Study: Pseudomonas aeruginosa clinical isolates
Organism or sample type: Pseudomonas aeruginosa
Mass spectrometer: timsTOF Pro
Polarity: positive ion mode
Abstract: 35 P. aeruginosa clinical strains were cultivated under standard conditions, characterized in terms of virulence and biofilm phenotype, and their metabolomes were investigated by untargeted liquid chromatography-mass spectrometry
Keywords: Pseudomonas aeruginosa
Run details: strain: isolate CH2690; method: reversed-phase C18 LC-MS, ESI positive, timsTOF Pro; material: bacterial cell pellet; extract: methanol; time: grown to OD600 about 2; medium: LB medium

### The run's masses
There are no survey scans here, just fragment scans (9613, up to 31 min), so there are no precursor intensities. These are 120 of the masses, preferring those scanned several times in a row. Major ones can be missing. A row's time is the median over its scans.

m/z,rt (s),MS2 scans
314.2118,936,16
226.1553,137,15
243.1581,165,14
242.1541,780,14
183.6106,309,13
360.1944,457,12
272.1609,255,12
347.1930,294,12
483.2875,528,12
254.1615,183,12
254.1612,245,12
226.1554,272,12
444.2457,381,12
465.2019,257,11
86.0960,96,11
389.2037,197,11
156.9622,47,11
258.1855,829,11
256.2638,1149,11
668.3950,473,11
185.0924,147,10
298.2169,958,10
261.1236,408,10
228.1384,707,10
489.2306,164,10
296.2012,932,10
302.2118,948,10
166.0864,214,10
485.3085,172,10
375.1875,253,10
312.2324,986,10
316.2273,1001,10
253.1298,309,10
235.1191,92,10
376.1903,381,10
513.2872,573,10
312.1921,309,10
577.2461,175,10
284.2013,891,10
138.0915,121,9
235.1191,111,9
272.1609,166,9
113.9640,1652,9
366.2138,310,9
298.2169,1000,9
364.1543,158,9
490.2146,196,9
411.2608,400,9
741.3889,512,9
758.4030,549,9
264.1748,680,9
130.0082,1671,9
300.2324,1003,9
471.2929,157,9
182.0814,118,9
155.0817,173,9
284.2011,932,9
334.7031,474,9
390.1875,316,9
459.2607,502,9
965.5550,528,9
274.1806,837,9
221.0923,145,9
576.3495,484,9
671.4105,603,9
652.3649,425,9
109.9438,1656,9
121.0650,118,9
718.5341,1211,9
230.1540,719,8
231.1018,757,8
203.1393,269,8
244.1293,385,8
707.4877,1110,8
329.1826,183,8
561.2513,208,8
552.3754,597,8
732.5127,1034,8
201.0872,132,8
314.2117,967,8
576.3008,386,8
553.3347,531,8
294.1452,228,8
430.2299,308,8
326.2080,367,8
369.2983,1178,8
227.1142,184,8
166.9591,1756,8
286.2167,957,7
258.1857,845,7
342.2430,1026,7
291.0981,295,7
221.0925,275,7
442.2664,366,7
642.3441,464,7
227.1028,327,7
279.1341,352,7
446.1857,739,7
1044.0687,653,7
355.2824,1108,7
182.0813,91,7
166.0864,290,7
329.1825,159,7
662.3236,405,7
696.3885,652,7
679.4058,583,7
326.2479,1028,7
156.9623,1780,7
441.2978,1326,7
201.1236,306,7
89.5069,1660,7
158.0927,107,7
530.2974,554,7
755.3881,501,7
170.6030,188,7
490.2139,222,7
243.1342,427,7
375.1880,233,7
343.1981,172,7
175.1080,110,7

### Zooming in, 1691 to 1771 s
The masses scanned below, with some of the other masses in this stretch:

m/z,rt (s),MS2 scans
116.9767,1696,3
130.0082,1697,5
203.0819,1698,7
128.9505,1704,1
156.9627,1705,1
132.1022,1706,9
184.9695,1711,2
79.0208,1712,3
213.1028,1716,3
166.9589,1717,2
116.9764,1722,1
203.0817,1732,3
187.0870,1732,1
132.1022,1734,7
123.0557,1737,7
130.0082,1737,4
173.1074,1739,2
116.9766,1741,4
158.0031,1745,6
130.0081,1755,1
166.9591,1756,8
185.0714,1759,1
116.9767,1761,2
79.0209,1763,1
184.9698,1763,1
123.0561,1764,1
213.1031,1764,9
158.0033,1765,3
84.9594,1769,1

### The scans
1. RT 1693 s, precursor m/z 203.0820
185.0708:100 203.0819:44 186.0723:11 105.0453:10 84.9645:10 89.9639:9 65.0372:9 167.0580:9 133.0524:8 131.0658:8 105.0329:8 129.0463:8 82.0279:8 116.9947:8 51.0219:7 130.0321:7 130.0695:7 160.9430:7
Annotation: [M+H]+ of C11H10N2O2; best candidate, uncertain: Vasicinone, O=c1c2ccccc2nc2n1CCC2O. Likely class: Diazanaphthalenes.
Peak assignments: 203.0819: precursor; 185.0708: C11H9N2O+ loss of H2O; 105.0453: C6H5N2+ loss of C5H6O2; 105.0329: C7H5O+ loss of C4H6N2O; 82.0279: C4H4NO+
Candidates for C11H10N2O2 [M+H]+, with the chance of each: Vasicinone, O=c1c2ccccc2nc2n1CCC2O (0.61); something else (0.39)

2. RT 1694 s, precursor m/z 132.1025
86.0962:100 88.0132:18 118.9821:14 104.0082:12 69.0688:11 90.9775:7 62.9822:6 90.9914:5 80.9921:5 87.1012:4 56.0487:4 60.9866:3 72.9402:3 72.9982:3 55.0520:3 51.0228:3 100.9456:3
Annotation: [M+H]+ of C6H13NO2; a weak lead is Leucine, CC(C)CC(N)C(=O)O or something close to it. Likely class: Carboxylic acids and derivatives. A better scan would help confirm this.
Peak assignments: 86.0962: C5H12N+ loss of CH2O2

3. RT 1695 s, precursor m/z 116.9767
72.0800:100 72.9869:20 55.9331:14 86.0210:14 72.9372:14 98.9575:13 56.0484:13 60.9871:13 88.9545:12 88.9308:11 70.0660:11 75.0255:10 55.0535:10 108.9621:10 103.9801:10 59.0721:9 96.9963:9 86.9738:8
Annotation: Reads as inorganic or metal-containing ion. A better scan would help confirm this.

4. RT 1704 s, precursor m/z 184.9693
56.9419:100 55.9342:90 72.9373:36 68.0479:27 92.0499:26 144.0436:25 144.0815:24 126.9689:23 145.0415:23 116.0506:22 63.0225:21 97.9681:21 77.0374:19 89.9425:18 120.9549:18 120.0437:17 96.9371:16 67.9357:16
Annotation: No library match. No confident formula.

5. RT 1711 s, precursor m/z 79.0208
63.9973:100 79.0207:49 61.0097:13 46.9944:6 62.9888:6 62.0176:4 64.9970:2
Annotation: [M+H]+ of C2H6OS, probably Dimethyl sulfoxide, C[S+](C)[O-].
Peak assignments: 79.0207: precursor; 61.0097: C2H5S+ loss of H2O; 46.9944: CH3S+ loss of CH4O
Candidates for C2H6OS [M+H]+, with the chance of each: Dimethyl sulfoxide, C[S+](C)[O-] (0.78); something else (0.22)

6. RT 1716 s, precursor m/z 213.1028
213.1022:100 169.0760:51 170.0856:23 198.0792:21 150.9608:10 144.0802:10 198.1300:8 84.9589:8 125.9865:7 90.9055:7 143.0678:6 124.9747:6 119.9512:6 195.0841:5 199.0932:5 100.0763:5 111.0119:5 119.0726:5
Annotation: Likely formula C13H12N2O ([M+H]+, ion C13H13N2O+).

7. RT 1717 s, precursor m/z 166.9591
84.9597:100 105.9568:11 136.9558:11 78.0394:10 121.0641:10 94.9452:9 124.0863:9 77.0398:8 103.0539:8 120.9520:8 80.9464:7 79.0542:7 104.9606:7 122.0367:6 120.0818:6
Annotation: Reads as inorganic or metal-containing ion.

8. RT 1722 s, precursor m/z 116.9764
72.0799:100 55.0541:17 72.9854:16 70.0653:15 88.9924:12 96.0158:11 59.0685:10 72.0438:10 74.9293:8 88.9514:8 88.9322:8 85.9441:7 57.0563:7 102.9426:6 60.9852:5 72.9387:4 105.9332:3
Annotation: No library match. No confident formula.

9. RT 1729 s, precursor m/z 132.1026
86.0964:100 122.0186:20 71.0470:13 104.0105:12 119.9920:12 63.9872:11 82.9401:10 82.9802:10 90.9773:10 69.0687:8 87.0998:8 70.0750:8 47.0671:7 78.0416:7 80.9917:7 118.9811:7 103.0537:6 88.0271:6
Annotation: [M+H]+ of C6H13NO2; a weak lead is Leucine, CC(C)CC(N)C(=O)O or something close to it. Likely class: Carboxylic acids and derivatives. A better scan would help confirm this.
Peak assignments: 86.0964: C5H12N+ loss of CH2O2

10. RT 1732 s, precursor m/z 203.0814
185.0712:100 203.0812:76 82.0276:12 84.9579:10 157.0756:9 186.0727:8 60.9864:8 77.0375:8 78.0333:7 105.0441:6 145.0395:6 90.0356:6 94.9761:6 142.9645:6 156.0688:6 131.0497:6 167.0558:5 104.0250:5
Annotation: [M+H]+ of C11H10N2O2; best candidate, uncertain: Vasicinone, O=c1c2ccccc2nc2n1CCC2O. Likely class: Diazanaphthalenes.
Peak assignments: 203.0812: precursor; 185.0712: C11H9N2O+ loss of H2O; 157.0756: C10H9N2+ loss of CH2O2; 145.0395: C8H5N2O+ loss of C3H6O; 131.0497: C9H7O+ loss of C2H4N2O; 105.0441: C6H5N2+ loss of C5H6O2; 78.0333: C5H4N+
Candidates for C11H10N2O2 [M+H]+, with the chance of each: Vasicinone, O=c1c2ccccc2nc2n1CCC2O (0.61); something else (0.39)

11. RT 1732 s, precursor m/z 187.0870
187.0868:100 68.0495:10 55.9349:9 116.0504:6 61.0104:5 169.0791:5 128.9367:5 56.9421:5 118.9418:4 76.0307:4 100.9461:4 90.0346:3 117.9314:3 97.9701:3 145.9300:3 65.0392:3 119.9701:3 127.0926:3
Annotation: Likely formula C11H10N2O ([M+H]+, ion C11H11N2O+).

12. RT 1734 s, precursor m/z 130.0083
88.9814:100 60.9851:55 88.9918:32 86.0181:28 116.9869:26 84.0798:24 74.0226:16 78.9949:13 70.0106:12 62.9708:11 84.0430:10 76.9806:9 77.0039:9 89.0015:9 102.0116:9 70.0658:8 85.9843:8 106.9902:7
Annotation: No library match. No confident formula. Precursor loses CO2 to 86.0181.

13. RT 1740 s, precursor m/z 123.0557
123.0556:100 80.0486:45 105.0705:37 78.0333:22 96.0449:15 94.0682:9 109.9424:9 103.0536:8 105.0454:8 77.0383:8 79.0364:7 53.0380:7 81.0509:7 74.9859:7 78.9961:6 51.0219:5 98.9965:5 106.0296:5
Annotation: Ion formula C6H7N2O+; adduct and structure open. A better scan would help confirm this.

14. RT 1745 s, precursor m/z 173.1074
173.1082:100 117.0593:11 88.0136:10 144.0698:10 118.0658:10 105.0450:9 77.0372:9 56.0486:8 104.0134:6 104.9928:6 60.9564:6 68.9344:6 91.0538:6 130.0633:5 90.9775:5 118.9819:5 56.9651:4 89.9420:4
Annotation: Ion formula probably C11H13N2+.

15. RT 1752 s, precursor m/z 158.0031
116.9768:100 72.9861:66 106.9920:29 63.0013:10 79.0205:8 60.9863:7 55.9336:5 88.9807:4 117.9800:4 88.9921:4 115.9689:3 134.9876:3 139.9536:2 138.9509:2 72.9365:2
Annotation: Reads as inorganic or metal-containing ion.

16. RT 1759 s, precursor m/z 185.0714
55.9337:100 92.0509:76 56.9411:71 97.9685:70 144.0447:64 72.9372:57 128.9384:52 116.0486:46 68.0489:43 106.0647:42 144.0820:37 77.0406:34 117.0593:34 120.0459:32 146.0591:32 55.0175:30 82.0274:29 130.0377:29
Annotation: Ion formula C11H9N2O+; adduct and structure open. Another ion of the same compound would help confirm this. Some main peaks are unassigned, so the spectrum may be mixed.

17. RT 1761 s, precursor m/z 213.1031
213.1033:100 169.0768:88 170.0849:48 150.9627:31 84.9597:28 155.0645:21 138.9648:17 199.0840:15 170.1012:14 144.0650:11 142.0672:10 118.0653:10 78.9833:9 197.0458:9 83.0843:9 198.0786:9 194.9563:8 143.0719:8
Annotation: Ion formula C13H13N2O+; adduct and structure open. A better scan would help confirm this.

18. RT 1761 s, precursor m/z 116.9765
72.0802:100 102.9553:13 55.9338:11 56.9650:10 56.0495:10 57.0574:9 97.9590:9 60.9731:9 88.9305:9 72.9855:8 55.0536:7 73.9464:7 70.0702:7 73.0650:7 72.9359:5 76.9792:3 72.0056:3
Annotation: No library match. No confident formula.

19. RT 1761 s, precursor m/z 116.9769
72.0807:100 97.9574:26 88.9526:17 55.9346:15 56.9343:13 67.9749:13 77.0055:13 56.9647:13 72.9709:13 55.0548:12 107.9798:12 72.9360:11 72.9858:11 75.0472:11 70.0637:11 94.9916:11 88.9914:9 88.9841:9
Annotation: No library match. No confident formula.

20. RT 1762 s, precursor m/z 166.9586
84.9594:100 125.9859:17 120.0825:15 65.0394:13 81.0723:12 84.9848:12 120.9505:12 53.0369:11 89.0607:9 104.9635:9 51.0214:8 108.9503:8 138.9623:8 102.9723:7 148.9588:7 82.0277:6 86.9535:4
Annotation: Reads as inorganic or metal-containing ion.

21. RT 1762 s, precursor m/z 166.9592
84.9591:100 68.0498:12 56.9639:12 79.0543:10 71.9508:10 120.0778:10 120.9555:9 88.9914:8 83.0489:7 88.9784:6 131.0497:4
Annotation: Reads as inorganic or metal-containing ion. A better scan would help confirm this.

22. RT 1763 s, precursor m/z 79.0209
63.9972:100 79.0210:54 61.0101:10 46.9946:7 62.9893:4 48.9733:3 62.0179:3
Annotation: [M+H]+ of C2H6OS, probably Dimethyl sulfoxide, C[S+](C)[O-].
Peak assignments: 79.0210: precursor; 61.0101: C2H5S+ loss of H2O; 46.9946: CH3S+ loss of CH4O
Candidates for C2H6OS [M+H]+, with the chance of each: Dimethyl sulfoxide, C[S+](C)[O-] (0.78); something else (0.22)

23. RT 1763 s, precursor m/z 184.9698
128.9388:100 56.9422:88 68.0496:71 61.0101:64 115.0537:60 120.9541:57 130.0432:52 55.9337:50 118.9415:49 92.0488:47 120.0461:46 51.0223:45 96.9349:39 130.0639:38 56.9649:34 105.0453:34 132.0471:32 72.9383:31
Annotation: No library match. No confident formula. Precursor loses CH2O2 + H2O to 120.9541.

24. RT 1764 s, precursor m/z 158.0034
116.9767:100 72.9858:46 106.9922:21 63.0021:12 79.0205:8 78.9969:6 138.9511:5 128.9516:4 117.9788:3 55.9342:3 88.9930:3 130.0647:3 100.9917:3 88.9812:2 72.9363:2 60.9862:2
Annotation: Reads as inorganic or metal-containing ion.

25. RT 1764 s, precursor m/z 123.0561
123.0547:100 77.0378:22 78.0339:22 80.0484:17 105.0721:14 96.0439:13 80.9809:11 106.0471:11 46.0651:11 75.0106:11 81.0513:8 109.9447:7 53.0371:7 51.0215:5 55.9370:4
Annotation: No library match. No confident formula. Precursor loses CH3NO to 78.0339. By mass alone: 78.0339 C5H4N+, 46.0651 C2H8N+.

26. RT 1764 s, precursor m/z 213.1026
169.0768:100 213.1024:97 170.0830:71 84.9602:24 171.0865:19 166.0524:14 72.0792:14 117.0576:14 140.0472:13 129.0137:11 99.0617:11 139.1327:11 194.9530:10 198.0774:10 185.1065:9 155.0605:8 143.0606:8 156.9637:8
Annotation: Likely formula C13H12N2O ([M+H]+, ion C13H13N2O+).
Peak assignments: 213.1024: precursor; 170.0830: C11H10N2+•; 169.0768: C11H9N2+ loss of C2H4O; 166.0524: C11H6N2+•; 155.0605: C10H7N2+ loss of C3H6O; 143.0606: C9H7N2+ loss of C4H6O; 117.0576: C8H7N+•
Candidates for C13H12N2O [M+H]+, with the chance of each: Harmine, COc1ccc2c(c1)[nH]c1c(C)nccc12 (0.28); 6-Methoxyharman, COc1ccc2[nH]c3c(C)nccc3c2c1 (0.22); 7-methoxy-1-methyl-2H-pyrido[3,4-b]indole, COc1ccc2c3cc[nH]c(C)c-3nc2c1 (0.19); something else (0.31)

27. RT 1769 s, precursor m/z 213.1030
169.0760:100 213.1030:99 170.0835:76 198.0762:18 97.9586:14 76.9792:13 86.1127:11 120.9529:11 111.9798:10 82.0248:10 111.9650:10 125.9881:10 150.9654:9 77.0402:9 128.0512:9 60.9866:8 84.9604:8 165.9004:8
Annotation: Likely formula C13H12N2O ([M+H]+, ion C13H13N2O+).
Peak assignments: 213.1030: precursor; 170.0835: C11H10N2+•; 169.0760: C11H9N2+ loss of C2H4O
Candidates for C13H12N2O [M+H]+, with the chance of each: Harmine, COc1ccc2c(c1)[nH]c1c(C)nccc12 (0.34); 6-Methoxyharman, COc1ccc2[nH]c3c(C)nccc3c2c1 (0.09); 7-methoxy-1-methyl-2H-pyrido[3,4-b]indole, COc1ccc2c3cc[nH]c(C)c-3nc2c1 (0.03); something else (0.54)

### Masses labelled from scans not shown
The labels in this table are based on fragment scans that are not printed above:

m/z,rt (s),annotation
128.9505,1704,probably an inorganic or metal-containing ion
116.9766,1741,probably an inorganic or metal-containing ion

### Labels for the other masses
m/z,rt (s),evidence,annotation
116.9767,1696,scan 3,probably an inorganic or metal-containing ion
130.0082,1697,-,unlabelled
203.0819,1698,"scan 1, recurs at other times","tentatively Vasicinone, C11H10N2O2 [M+H]+ (perhaps background, or a peak's tail)"
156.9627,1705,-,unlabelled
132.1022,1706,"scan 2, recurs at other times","tentatively Leucine or an isomer, C6H13NO2 [M+H]+ (perhaps background, or a peak's tail)"
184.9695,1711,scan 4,unlabelled
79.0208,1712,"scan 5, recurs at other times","likely Dimethyl sulfoxide, C2H6OS [M+H]+, usually a lab contaminant (perhaps background, or a peak's tail)"
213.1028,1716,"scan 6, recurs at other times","probably C13H12N2O [M+H]+ (perhaps background, or a peak's tail)"
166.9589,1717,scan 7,probably an inorganic or metal-containing ion
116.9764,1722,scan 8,unlabelled
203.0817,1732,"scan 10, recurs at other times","tentatively Vasicinone, C11H10N2O2 [M+H]+ (perhaps background, or a peak's tail)"
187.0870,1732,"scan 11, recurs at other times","probably C11H10N2O [M+H]+ (perhaps background, or a peak's tail)"
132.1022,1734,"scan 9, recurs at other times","tentatively Leucine or an isomer, C6H13NO2 [M+H]+ (perhaps background, or a peak's tail)"
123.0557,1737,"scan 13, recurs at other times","probably C6H7N2O+ (perhaps background, or a peak's tail)"
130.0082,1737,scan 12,unlabelled
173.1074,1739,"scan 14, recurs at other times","tentatively C11H13N2+ (perhaps background, or a peak's tail)"
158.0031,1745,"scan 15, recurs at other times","probably an inorganic or metal-containing ion (perhaps background, or a peak's tail)"
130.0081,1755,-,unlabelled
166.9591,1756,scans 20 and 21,probably an inorganic or metal-containing ion
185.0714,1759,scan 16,probably C11H9N2O+ (the spectrum may be mixed)
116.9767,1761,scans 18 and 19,unlabelled
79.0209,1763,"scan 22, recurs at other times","likely Dimethyl sulfoxide, C2H6OS [M+H]+, usually a lab contaminant (perhaps background, or a peak's tail)"
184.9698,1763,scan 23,unlabelled
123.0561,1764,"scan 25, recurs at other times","unlabelled (perhaps background, or a peak's tail)"
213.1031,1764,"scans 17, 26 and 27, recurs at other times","probably C13H12N2O [M+H]+ (perhaps background, or a peak's tail)"
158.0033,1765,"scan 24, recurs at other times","probably an inorganic or metal-containing ion (perhaps background, or a peak's tail)"
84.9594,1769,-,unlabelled